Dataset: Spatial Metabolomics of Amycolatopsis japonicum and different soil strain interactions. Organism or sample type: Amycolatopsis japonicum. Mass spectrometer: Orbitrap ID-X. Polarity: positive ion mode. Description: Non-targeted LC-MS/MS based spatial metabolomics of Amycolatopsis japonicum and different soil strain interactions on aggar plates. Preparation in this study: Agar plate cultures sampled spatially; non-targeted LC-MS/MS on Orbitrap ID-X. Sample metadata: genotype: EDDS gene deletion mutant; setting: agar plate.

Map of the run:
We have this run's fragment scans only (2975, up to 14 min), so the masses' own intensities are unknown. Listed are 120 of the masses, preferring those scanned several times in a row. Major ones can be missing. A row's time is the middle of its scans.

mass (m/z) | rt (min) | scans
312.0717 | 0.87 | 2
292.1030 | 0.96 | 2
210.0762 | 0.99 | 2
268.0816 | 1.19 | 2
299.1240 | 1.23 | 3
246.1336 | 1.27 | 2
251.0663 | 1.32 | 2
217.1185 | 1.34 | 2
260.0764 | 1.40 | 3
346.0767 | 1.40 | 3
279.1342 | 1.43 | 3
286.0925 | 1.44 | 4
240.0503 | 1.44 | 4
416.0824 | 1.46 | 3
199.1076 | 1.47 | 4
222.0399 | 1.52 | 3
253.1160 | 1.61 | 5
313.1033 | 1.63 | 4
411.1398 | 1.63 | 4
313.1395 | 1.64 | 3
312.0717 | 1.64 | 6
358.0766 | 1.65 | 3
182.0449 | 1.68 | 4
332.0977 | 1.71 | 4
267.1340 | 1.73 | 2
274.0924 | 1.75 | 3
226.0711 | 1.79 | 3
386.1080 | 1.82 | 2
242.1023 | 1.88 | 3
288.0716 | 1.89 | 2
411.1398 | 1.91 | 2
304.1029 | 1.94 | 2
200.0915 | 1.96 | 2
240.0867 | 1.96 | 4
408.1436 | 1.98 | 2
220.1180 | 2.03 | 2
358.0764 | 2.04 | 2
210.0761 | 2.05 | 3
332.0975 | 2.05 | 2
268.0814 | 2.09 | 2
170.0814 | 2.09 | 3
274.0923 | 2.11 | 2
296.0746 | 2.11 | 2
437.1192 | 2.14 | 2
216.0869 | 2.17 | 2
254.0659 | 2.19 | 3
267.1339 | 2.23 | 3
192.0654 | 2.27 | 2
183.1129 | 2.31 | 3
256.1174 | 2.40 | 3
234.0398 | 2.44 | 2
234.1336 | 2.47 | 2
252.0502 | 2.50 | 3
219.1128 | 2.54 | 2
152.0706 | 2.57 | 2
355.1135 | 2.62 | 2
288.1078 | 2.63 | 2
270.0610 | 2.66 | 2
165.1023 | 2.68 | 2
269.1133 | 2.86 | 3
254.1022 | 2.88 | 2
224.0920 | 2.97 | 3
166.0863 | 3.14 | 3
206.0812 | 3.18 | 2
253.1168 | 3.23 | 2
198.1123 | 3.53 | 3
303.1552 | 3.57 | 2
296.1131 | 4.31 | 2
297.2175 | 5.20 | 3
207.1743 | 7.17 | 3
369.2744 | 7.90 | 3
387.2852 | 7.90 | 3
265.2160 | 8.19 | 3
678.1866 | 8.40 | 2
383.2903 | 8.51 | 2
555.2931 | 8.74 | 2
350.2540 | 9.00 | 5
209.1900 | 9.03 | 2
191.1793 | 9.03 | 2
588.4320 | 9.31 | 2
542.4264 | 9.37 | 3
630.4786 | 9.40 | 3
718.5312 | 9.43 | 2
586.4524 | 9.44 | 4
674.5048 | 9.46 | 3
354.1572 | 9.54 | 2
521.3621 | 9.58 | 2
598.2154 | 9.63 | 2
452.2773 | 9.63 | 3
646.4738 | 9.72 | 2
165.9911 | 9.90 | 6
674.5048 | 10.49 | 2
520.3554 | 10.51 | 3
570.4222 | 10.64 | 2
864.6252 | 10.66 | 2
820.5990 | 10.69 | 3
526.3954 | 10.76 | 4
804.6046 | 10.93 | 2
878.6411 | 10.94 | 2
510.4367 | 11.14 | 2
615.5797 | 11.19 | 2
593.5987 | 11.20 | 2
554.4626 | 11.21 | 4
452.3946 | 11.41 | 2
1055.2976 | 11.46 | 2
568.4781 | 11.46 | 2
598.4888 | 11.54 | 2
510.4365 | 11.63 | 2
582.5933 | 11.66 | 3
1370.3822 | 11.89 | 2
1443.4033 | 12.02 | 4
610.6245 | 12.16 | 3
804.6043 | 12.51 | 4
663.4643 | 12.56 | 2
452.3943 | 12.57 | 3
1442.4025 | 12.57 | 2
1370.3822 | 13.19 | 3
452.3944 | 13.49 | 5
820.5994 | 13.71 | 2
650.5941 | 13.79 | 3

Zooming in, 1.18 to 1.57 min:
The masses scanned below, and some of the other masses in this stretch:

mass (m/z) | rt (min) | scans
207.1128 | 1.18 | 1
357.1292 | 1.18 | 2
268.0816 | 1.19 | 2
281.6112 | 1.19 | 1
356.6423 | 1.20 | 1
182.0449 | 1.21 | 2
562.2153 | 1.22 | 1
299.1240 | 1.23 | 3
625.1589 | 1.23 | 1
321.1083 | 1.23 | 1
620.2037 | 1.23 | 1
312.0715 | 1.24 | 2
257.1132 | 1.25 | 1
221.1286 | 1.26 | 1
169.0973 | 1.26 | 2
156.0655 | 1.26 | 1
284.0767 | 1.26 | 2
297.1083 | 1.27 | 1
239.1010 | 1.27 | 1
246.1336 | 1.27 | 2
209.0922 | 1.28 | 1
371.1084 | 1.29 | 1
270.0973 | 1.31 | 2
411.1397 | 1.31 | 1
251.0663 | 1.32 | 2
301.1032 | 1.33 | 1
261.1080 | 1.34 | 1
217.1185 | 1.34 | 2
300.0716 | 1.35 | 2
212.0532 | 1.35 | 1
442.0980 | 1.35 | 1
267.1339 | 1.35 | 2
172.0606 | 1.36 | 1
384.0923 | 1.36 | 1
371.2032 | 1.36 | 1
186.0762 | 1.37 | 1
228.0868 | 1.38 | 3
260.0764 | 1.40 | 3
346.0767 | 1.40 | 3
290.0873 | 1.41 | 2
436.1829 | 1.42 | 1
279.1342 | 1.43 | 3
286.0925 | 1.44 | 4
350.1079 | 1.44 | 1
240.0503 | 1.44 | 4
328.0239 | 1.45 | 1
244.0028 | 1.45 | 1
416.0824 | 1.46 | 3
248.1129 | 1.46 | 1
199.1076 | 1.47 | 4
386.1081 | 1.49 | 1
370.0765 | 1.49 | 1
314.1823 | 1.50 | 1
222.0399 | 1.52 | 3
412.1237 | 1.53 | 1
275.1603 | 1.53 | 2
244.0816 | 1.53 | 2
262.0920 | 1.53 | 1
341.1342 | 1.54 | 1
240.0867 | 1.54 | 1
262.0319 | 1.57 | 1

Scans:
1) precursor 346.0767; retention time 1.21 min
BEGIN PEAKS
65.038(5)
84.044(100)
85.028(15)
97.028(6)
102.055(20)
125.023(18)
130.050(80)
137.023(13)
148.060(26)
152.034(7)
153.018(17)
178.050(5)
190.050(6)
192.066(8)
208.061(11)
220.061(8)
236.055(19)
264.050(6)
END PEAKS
Best ion formula, uncertain: C13H16NO10+. Class: Carboxylic acids and derivatives.
Peak assignments:
  264.050 C12H10NO6+
  236.055 C11H10NO5+
  220.061 C11H10NO4+
  208.061 C10H10NO4+
  192.066 C10H10NO3+
  190.050 C10H8NO3+
  178.050 C9H8NO3+
  153.018 C7H5O4+
  152.034 C7H6NO3+
  148.060 C5H10NO4+
  137.023 C7H5O3+
  130.050 C5H8NO3+
  125.023 C6H5O3+
  102.055 C4H8NO2+
  97.028 C5H5O2+
  85.028 C4H5O2+
  84.044 C4H6NO+
  65.038 C5H5+

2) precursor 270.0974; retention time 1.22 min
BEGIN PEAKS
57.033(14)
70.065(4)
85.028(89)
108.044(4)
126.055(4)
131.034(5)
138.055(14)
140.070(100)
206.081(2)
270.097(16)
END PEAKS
C12H16NO6+; most likely C12H15NO6 as [M+H]+. No structure assigned. Class: Carboxylic acids and derivatives.
Peak assignments:
  270.097 C12H16NO6+ (precursor)
  140.070 C7H10NO2+
  138.055 C7H8NO2+
  131.034 C5H7O4+
  126.055 C6H8NO2+
  108.044 C6H6NO+
  85.028 C4H5O2+
  70.065 C4H8N+
  57.033 C3H5O+

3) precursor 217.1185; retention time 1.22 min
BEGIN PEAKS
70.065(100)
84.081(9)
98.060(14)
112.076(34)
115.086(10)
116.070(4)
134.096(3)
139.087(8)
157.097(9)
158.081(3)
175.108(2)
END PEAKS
C9H17N2O4+; most likely C9H16N2O4 as [M+H]+. No structure assigned. Class: Carboxylic acids and derivatives.
Ranked candidates for C9H16N2O4 [M+H]+:
  2,5-Bis(acetylamino)pentanoic acid, CC(=O)NCCCC(NC(C)=O)C(=O)O (0.36)
  5-amino-2-(diacetylamino)pentanoic acid, CC(=O)N(C(C)=O)C(CCCN)C(=O)O (0.03)
  not listed (0.61)
Peak assignments:
  157.097 C7H13N2O2+
  139.087 C7H11N2O+
  116.070 C5H10NO2+
  115.086 C5H11N2O+
  112.076 C6H10NO+
  98.060 C5H8NO+
  84.081 C5H10N+
  70.065 C4H8N+

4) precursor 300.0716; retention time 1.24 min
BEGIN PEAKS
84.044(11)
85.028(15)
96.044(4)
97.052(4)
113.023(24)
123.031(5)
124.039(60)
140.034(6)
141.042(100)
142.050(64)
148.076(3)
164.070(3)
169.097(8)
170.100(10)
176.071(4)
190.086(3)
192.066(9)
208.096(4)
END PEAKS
Ion formula C12H14NO8+; adduct and structure open.
Peak assignments:
  192.066 C10H10NO3+
  142.050 C6H8NO3+
  141.042 C6H7NO3+•
  140.034 C6H6NO3+
  124.039 C6H6NO2+
  113.023 C5H5O3+
  96.044 C5H6NO+
  85.028 C4H5O2+
  84.044 C4H6NO+

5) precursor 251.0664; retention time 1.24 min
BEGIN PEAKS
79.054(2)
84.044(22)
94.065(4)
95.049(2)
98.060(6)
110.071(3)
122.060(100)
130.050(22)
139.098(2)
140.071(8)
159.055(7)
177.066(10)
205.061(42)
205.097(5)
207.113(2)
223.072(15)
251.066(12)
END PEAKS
C11H11N2O5+; most likely C11H10N2O5 as [M+H]+. No structure assigned.
Peak assignments:
  251.066 C11H11N2O5+ (precursor)
  223.072 C10H11N2O4+
  205.061 C10H9N2O3+
  177.066 C9H9N2O2+
  159.055 C9H7N2O+
  130.050 C5H8NO3+
  122.060 C7H8NO+
  98.060 C5H8NO+
  94.065 C6H8N+
  84.044 C4H6NO+

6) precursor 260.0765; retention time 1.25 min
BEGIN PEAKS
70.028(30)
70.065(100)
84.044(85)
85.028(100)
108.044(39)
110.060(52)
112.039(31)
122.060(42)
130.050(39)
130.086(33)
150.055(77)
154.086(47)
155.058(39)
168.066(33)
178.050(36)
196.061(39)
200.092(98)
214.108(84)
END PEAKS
Ion formula C10H14NO7+; adduct and structure open. Class: Carboxylic acids and derivatives.
Peak assignments:
  196.061 C9H10NO4+
  178.050 C9H8NO3+
  168.066 C8H10NO3+
  155.058 C7H9NO3+•
  154.086 C8H12NO2+
  150.055 C8H8NO2+
  130.086 C6H12NO2+
  130.050 C5H8NO3+
  122.060 C7H8NO+
  112.039 C5H6NO2+
  110.060 C6H8NO+
  108.044 C6H6NO+
  85.028 C4H5O2+
  84.044 C4H6NO+
  70.065 C4H8N+
  70.028 C3H4NO+

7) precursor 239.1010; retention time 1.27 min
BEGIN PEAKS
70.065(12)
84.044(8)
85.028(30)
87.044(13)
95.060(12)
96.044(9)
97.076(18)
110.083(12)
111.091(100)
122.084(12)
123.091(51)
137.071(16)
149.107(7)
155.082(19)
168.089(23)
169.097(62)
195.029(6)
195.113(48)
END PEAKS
Appears at about the same time as scan 3, and the two masses fit one molecule, C9H16N2O4, as [M+H]+ there and [M+Na]+ here. [M+Na]+ of C9H16N2O4; best candidate, uncertain: 2,5-Bis(acetylamino)pentanoic acid, CC(=O)NCCCC(NC(C)=O)C(=O)O. Class: Carboxylic acids and derivatives. A better scan would help confirm this.
Ranked candidates for C9H16N2O4 [M+Na]+:
  2,5-Bis(acetylamino)pentanoic acid, CC(=O)NCCCC(NC(C)=O)C(=O)O (0.59)
  not listed (0.41)
Peak assignments:
  169.097 C8H13N2O2+
  168.089 C8H12N2O2+•
  155.082 C7H11N2O2+
  137.071 C7H9N2O+
  123.091 C7H11N2+
  122.084 C7H10N2+•
  111.091 C6H11N2+
  97.076 C5H9N2+
  96.044 C5H6NO+
  95.060 C5H7N2+
  87.044 C4H7O2+
  85.028 C4H5O2+
  84.044 C4H6NO+
  70.065 C4H8N+

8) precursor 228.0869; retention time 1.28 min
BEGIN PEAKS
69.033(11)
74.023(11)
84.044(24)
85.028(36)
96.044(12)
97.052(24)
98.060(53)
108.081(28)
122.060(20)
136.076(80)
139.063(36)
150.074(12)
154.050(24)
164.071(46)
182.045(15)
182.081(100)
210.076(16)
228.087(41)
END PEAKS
Ion formula C10H14NO5+; adduct and structure open. Class: Carboxylic acids and derivatives.
Peak assignments:
  228.087 C10H14NO5+ (precursor)
  210.076 C10H12NO4+
  182.081 C9H12NO3+
  182.045 C8H8NO4+
  164.071 C9H10NO2+
  154.050 C7H8NO3+
  139.063 C7H9NO2+•
  136.076 C8H10NO+
  122.060 C7H8NO+
  108.081 C7H10N+
  98.060 C5H8NO+
  96.044 C5H6NO+
  85.028 C4H5O2+
  84.044 C4H6NO+
  74.023 C2H4NO2+
  69.033 C4H5O+

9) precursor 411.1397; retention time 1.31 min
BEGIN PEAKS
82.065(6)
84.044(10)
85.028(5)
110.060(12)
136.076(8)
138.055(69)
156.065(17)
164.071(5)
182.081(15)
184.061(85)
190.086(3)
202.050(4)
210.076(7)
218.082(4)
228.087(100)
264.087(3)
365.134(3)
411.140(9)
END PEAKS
Level 4: C18H22N2O9 | [M+H]+.
Peak assignments:
  411.140 C18H23N2O9+ (precursor)
  228.087 C10H14NO5+
  210.076 C10H12NO4+
  202.050 C11H8NO3+
  184.061 C8H10NO4+
  182.081 C9H12NO3+
  164.071 C9H10NO2+
  156.065 C7H10NO3+
  138.055 C7H8NO2+
  136.076 C8H10NO+
  110.060 C6H8NO+
  85.028 C4H5O2+
  84.044 C4H6NO+
  82.065 C5H8N+

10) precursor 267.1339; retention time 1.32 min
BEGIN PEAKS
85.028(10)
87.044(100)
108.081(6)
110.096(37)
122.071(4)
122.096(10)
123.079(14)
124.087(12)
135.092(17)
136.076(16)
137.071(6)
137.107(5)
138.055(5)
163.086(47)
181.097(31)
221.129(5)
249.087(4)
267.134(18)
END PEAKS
C13H19N2O4+; most likely C13H18N2O4 as [M+H]+. No structure assigned. A better scan would help confirm this.
Peak assignments:
  267.134 C13H19N2O4+ (precursor)
  181.097 C9H13N2O2+
  163.086 C9H11N2O+
  138.055 C7H8NO2+
  137.107 C8H13N2+
  137.071 C7H9N2O+
  136.076 C8H10NO+
  135.092 C8H11N2+
  122.096 C8H12N+
  110.096 C7H12N+
  108.081 C7H10N+
  87.044 C4H7O2+
  85.028 C4H5O2+

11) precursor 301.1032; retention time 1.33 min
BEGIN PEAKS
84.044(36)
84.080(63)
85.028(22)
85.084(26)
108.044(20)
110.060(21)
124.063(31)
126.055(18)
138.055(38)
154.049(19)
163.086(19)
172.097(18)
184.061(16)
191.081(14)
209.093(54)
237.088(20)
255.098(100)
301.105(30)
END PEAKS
Ion formula C12H17N2O7+; adduct and structure open. Class: Carboxylic acids and derivatives.
Peak assignments:
  301.105 C12H17N2O7+ (precursor)
  255.098 C11H15N2O5+
  209.093 C10H13N2O3+
  191.081 C10H11N2O2+
  184.061 C8H10NO4+
  172.097 C8H14NO3+
  163.086 C9H11N2O+
  154.049 C7H8NO3+
  138.055 C7H8NO2+
  126.055 C6H8NO2+
  124.063 C6H8N2O+•
  110.060 C6H8NO+
  108.044 C6H6NO+
  85.028 C4H5O2+
  84.080 C5H10N+
  84.044 C4H6NO+

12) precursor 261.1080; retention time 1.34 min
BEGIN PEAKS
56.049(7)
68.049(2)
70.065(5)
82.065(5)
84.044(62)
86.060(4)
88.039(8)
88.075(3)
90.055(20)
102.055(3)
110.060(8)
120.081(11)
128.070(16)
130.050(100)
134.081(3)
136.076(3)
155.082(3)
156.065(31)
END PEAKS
C10H17N2O6+; most likely C10H16N2O6 as [M+H]+. No structure assigned.
Ranked candidates for C10H16N2O6 [M+H]+:
  CC(=O)NC(CCC(=O)NC(C)C(=O)O)C(=O)O (in silico) (0.18)
  not listed (0.82)
Peak assignments:
  156.065 C7H10NO3+
  130.050 C5H8NO3+
  128.070 C6H10NO2+
  120.081 C8H10N+
  110.060 C6H8NO+
  90.055 C3H8NO2+
  88.039 C3H6NO2+
  84.044 C4H6NO+
  82.065 C5H8N+
  70.065 C4H8N+
  56.049 C3H6N+

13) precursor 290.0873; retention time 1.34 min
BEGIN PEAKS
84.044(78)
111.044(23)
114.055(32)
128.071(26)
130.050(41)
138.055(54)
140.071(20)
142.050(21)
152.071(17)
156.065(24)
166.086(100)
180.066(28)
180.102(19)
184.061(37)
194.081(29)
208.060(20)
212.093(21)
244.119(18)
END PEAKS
Best ion formula, uncertain: C11H16NO8+.
Peak assignments:
  208.060 C10H10NO4+
  194.081 C10H12NO3+
  184.061 C8H10NO4+
  180.066 C9H10NO3+
  166.086 C9H12NO2+
  156.065 C7H10NO3+
  152.071 C8H10NO2+
  142.050 C6H8NO3+
  140.071 C7H10NO2+
  138.055 C7H8NO2+
  130.050 C5H8NO3+
  128.071 C6H10NO2+
  114.055 C5H8NO2+
  111.044 C6H7O2+
  84.044 C4H6NO+

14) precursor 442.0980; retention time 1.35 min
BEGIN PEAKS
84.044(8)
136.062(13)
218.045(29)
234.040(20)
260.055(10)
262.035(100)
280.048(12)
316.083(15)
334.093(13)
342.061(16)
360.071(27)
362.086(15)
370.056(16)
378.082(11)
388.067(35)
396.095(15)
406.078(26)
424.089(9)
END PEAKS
Mass differences fit 3 H2O to 388.067, CH2O2 + H2O to 378.082, C6H12O6 to 262.035. Low-mass fragments fit 136.062 C5H6N5+, 84.044 C4H6NO+. No formula scored well. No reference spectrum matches.

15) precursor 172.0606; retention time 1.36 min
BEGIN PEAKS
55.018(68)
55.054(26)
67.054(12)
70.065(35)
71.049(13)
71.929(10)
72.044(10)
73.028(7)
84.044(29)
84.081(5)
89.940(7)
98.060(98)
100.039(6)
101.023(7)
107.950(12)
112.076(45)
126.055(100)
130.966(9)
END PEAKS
Ion formula C7H10NO4+; adduct and structure open.
Peak assignments:
  126.055 C6H8NO2+
  101.023 C4H5O3+
  100.039 C4H6NO2+
  98.060 C5H8NO+
  84.081 C5H10N+
  84.044 C4H6NO+
  73.028 C3H5O2+
  72.044 C3H6NO+
  71.049 C4H7O+
  70.065 C4H8N+
  67.054 C5H7+
  55.054 C4H7+
  55.018 C3H3O+

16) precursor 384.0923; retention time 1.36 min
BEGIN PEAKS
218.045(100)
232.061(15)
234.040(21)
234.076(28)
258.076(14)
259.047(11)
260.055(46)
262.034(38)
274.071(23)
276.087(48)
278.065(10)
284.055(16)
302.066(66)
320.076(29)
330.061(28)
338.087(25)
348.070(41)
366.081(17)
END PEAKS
C16H18NO10+; most likely C16H17NO10 as [M+H]+. No structure assigned.
Peak assignments:
  366.081 C16H16NO9+
  348.070 C16H14NO8+
  338.087 C15H16NO8+
  330.061 C16H12NO7+
  320.076 C15H14NO7+
  302.066 C15H12NO6+
  284.055 C15H10NO5+
  278.065 C13H12NO6+
  276.087 C14H14NO5+
  274.071 C14H12NO5+
  262.034 C12H8NO6+
  260.055 C13H10NO5+
  259.047 C13H9NO5+•
  258.076 C14H12NO4+
  234.076 C12H12NO4+
  234.040 C11H8NO5+
  232.061 C12H10NO4+
  218.045 C11H8NO4+

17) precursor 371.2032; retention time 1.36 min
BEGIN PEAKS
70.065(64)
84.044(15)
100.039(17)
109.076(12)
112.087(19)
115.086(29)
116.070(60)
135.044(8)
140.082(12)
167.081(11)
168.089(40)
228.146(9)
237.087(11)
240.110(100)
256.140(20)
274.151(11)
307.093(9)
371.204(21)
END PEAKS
C15H27N6O5+; most likely C15H26N6O5 as [M+H]+. No structure assigned.
Peak assignments:
  371.204 C15H27N6O5+ (precursor)
  274.151 C10H20N5O4+
  256.140 C10H18N5O3+
  237.087 C11H13N2O4+
  228.146 C9H18N5O2+
  168.089 C8H12N2O2+•
  167.081 C8H11N2O2+
  140.082 C6H10N3O+
  135.044 C8H7O2+
  116.070 C5H10NO2+
  115.086 C5H11N2O+
  112.087 C5H10N3+
  109.076 C6H9N2+
  100.039 C4H6NO2+
  84.044 C4H6NO+
  70.065 C4H8N+

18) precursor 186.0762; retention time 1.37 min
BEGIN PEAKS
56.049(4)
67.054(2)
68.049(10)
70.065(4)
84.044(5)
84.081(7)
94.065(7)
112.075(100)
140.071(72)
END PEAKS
C8H12NO4+; most likely C8H11NO4 as [M+H]+. No structure assigned.
Ranked candidates for C8H11NO4 [M+H]+:
  CC(=O)CN1C(=O)CCC1C(=O)O (in silico) (0.09)
  1-(2-oxopropanoyl)pyrrolidine-2-carboxylic acid, CC(=O)C(=O)N1CCCC1C(=O)O (0.05)
  not listed (0.86)
Peak assignments:
  140.071 C7H10NO2+
  112.075 C6H10NO+
  94.065 C6H8N+
  84.081 C5H10N+
  84.044 C4H6NO+
  68.049 C4H6N+

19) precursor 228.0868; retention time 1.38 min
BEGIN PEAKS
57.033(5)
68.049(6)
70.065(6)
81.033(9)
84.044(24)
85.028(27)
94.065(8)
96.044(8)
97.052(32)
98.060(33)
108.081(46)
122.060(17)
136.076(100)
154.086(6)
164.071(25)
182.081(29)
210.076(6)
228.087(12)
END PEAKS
Ion formula C10H14NO5+; adduct and structure open. Class: Carboxylic acids and derivatives.
Peak assignments:
  228.087 C10H14NO5+ (precursor)
  210.076 C10H12NO4+
  182.081 C9H12NO3+
  164.071 C9H10NO2+
  154.086 C8H12NO2+
  136.076 C8H10NO+
  122.060 C7H8NO+
  108.081 C7H10N+
  98.060 C5H8NO+
  96.044 C5H6NO+
  94.065 C6H8N+
  85.028 C4H5O2+
  84.044 C4H6NO+
  81.033 C5H5O+
  70.065 C4H8N+
  68.049 C4H6N+
  57.033 C3H5O+

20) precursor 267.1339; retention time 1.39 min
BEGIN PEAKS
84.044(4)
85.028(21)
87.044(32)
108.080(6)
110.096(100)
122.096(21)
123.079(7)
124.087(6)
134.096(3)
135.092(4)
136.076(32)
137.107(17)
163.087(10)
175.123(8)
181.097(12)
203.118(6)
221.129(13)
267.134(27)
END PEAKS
C13H19N2O4+; most likely C13H18N2O4 as [M+H]+. No structure assigned.
Peak assignments:
  267.134 C13H19N2O4+ (precursor)
  221.129 C12H17N2O2+
  203.118 C12H15N2O+
  181.097 C9H13N2O2+
  175.123 C11H15N2+
  163.087 C9H11N2O+
  137.107 C8H13N2+
  136.076 C8H10NO+
  122.096 C8H12N+
  110.096 C7H12N+
  108.080 C7H10N+
  87.044 C4H7O2+
  85.028 C4H5O2+
  84.044 C4H6NO+

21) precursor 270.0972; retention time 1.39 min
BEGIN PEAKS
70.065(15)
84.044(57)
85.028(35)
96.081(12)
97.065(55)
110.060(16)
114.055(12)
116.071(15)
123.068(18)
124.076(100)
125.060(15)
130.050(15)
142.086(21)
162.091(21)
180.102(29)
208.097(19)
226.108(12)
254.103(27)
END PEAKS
Best ion formula, uncertain: C12H16NO6+.
Peak assignments:
  226.108 C11H16NO4+
  208.097 C11H14NO3+
  180.102 C10H14NO2+
  162.091 C10H12NO+
  142.086 C7H12NO2+
  130.050 C5H8NO3+
  125.060 C7H9O2+
  124.076 C7H10NO+
  123.068 C7H9NO+•
  116.071 C5H10NO2+
  114.055 C5H8NO2+
  110.060 C6H8NO+
  97.065 C6H9O+
  96.081 C6H10N+
  85.028 C4H5O2+
  84.044 C4H6NO+
  70.065 C4H8N+

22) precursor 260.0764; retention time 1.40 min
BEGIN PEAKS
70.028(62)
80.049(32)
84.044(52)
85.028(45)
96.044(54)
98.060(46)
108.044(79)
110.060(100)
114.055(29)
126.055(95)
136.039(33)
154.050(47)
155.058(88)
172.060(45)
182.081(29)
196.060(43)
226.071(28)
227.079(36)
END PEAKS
Ion formula C10H14NO7+; adduct and structure open.
Peak assignments:
  196.060 C9H10NO4+
  182.081 C9H12NO3+
  172.060 C7H10NO4+
  155.058 C7H9NO3+•
  154.050 C7H8NO3+
  136.039 C7H6NO2+
  126.055 C6H8NO2+
  114.055 C5H8NO2+
  110.060 C6H8NO+
  108.044 C6H6NO+
  98.060 C5H8NO+
  96.044 C5H6NO+
  85.028 C4H5O2+
  84.044 C4H6NO+
  80.049 C5H6N+
  70.028 C3H4NO+

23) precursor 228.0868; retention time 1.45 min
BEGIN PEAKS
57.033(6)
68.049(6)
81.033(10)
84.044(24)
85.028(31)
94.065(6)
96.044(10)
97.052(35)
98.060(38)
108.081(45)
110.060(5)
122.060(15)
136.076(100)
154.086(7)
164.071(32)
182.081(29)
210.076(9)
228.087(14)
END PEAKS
Ion formula C10H14NO5+; adduct and structure open. Class: Carboxylic acids and derivatives.
Peak assignments:
  228.087 C10H14NO5+ (precursor)
  210.076 C10H12NO4+
  182.081 C9H12NO3+
  164.071 C9H10NO2+
  154.086 C8H12NO2+
  136.076 C8H10NO+
  122.060 C7H8NO+
  110.060 C6H8NO+
  108.081 C7H10N+
  98.060 C5H8NO+
  96.044 C5H6NO+
  94.065 C6H8N+
  85.028 C4H5O2+
  84.044 C4H6NO+
  81.033 C5H5O+
  68.049 C4H6N+
  57.033 C3H5O+

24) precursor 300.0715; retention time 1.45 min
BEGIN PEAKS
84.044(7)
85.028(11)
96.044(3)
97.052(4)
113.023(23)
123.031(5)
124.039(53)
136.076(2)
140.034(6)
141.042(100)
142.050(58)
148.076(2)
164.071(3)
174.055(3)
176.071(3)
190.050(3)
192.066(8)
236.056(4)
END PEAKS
Ion formula C12H14NO8+; adduct and structure open.
Peak assignments:
  192.066 C10H10NO3+
  142.050 C6H8NO3+
  141.042 C6H7NO3+•
  140.034 C6H6NO3+
  124.039 C6H6NO2+
  113.023 C5H5O3+
  85.028 C4H5O2+
  84.044 C4H6NO+

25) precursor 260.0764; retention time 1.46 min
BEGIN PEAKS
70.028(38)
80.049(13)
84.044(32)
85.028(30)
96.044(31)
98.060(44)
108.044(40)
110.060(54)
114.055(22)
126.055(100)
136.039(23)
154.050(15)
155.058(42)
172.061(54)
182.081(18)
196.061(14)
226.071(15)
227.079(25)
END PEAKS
Ion formula C10H14NO7+; adduct and structure open.
Peak assignments:
  196.061 C9H10NO4+
  182.081 C9H12NO3+
  172.061 C7H10NO4+
  155.058 C7H9NO3+•
  154.050 C7H8NO3+
  136.039 C7H6NO2+
  126.055 C6H8NO2+
  114.055 C5H8NO2+
  110.060 C6H8NO+
  108.044 C6H6NO+
  98.060 C5H8NO+
  96.044 C5H6NO+
  85.028 C4H5O2+
  84.044 C4H6NO+
  80.049 C5H6N+
  70.028 C3H4NO+

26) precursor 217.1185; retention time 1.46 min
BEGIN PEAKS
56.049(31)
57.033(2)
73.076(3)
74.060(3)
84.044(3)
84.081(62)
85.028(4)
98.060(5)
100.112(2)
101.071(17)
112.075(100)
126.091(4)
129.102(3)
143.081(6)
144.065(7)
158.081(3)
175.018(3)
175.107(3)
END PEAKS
Comes out with scan 7, and together they fit one molecule, C9H16N2O4, as [M+Na]+ there and [M+H]+ here. That would make the ion C9H17N2O4+.
Ranked candidates for C9H16N2O4 [M+H]+:
  2,5-Bis(acetylamino)pentanoic acid, CC(=O)NCCCC(NC(C)=O)C(=O)O (0.08)
  CCC(=O)NCCC(NC(C)=O)C(=O)O (in silico) (0.03)
  not listed (0.89)
Peak assignments:
  144.065 C6H10NO3+
  143.081 C6H11N2O2+
  112.075 C6H10NO+
  101.071 C4H9N2O+
  98.060 C5H8NO+
  84.081 C5H10N+
  56.049 C3H6N+

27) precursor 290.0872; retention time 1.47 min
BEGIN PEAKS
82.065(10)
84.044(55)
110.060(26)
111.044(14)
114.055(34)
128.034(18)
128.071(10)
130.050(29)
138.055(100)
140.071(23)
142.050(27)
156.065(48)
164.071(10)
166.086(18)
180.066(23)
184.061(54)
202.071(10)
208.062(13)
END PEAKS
Best ion formula, uncertain: C11H16NO8+.
Peak assignments:
  202.071 C8H12NO5+
  184.061 C8H10NO4+
  180.066 C9H10NO3+
  166.086 C9H12NO2+
  164.071 C9H10NO2+
  156.065 C7H10NO3+
  142.050 C6H8NO3+
  140.071 C7H10NO2+
  138.055 C7H8NO2+
  130.050 C5H8NO3+
  128.071 C6H10NO2+
  128.034 C5H6NO3+
  114.055 C5H8NO2+
  111.044 C6H7O2+
  110.060 C6H8NO+
  84.044 C4H6NO+
  82.065 C5H8N+

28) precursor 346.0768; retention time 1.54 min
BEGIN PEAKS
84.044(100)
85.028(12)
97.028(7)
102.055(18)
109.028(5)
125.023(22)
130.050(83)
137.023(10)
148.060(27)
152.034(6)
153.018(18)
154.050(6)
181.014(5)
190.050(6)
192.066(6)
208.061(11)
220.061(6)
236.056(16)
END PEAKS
Best ion formula, uncertain: C13H16NO10+. Class: Carboxylic acids and derivatives.
Peak assignments:
  236.056 C11H10NO5+
  220.061 C11H10NO4+
  208.061 C10H10NO4+
  192.066 C10H10NO3+
  190.050 C10H8NO3+
  181.014 C8H5O5+
  154.050 C7H8NO3+
  153.018 C7H5O4+
  152.034 C7H6NO3+
  148.060 C5H10NO4+
  137.023 C7H5O3+
  130.050 C5H8NO3+
  125.023 C6H5O3+
  109.028 C6H5O2+
  102.055 C4H8NO2+
  97.028 C5H5O2+
  85.028 C4H5O2+
  84.044 C4H6NO+

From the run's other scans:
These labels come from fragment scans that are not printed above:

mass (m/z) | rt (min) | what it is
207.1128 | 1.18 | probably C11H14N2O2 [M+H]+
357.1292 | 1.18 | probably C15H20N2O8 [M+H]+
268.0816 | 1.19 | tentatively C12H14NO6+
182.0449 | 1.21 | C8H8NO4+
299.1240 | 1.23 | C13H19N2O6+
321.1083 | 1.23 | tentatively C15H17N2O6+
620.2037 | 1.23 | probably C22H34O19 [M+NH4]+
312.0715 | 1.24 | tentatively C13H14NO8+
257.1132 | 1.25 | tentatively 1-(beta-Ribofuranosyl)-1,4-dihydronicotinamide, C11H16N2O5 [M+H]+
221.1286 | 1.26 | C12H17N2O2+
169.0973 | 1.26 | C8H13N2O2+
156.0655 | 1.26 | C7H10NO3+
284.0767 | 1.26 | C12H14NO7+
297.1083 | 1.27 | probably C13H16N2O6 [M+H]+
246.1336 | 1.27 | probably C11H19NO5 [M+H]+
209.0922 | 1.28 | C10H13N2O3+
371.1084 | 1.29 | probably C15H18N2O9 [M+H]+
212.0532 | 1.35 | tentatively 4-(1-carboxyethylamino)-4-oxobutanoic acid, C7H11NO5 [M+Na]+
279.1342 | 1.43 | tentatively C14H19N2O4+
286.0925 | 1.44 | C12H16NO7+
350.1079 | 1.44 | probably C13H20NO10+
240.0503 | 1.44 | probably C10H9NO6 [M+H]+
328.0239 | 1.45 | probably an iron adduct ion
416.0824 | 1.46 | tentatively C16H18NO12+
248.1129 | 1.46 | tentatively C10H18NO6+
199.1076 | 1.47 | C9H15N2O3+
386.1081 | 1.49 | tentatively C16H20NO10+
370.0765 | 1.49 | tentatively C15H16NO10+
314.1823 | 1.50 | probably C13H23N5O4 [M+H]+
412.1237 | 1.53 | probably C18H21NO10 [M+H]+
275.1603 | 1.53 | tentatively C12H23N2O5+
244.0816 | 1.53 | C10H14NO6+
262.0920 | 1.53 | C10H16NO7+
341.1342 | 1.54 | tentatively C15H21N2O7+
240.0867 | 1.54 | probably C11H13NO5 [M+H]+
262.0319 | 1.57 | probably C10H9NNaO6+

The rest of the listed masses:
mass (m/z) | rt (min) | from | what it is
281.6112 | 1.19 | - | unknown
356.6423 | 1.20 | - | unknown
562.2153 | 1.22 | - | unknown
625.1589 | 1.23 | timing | probably [M+Na]+ of the molecule that gives 620.2037 (C22H34O19)
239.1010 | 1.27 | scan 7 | tentatively 2,5-Bis(acetylamino)pentanoic acid, C9H16N2O4 [M+Na]+
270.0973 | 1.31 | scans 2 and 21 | probably C12H15NO6 [M+H]+
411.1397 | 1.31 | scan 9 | probably C18H22N2O9 [M+H]+
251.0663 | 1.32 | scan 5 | probably C11H10N2O5 [M+H]+
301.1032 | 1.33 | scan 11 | C12H17N2O7+
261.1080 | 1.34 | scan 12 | probably C10H16N2O6 [M+H]+
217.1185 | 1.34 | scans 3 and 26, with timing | probably [M+H]+ of the molecule that gives 239.1010 (tentatively 2,5-Bis(acetylamino)pentanoic acid)
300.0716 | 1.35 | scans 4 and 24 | C12H14NO8+
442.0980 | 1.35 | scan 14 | unknown
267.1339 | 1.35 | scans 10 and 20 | probably C13H18N2O4 [M+H]+
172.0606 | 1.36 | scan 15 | C7H10NO4+
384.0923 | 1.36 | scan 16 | probably C16H17NO10 [M+H]+
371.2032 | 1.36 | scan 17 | probably C15H26N6O5 [M+H]+
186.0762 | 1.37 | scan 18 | probably C8H11NO4 [M+H]+
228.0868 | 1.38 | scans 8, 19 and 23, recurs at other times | C10H14NO5+ (perhaps background, or a peak's tail)
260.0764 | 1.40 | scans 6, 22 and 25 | C10H14NO7+
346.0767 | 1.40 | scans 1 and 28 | tentatively C13H16NO10+
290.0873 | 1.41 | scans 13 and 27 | tentatively C11H16NO8+
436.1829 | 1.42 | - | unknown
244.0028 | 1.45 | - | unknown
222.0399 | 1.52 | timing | probably [M+H-H2O]+ of the molecule that gives 240.0503 (C10H9NO6)

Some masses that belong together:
- At 1.23 min, 2 masses probably come from one molecule, C22H34O19: 620.2037 [M+NH4]+ and 625.1589 [M+Na]+.
- At 1.27 min, 2 masses probably come from one molecule, tentatively 2,5-Bis(acetylamino)pentanoic acid (C9H16N2O4): 239.1010 [M+Na]+ and 217.1185 [M+H]+.
- At 1.44 min, 2 masses probably come from one molecule, C10H9NO6: 240.0503 [M+H]+ and 222.0399 [M+H-H2O]+.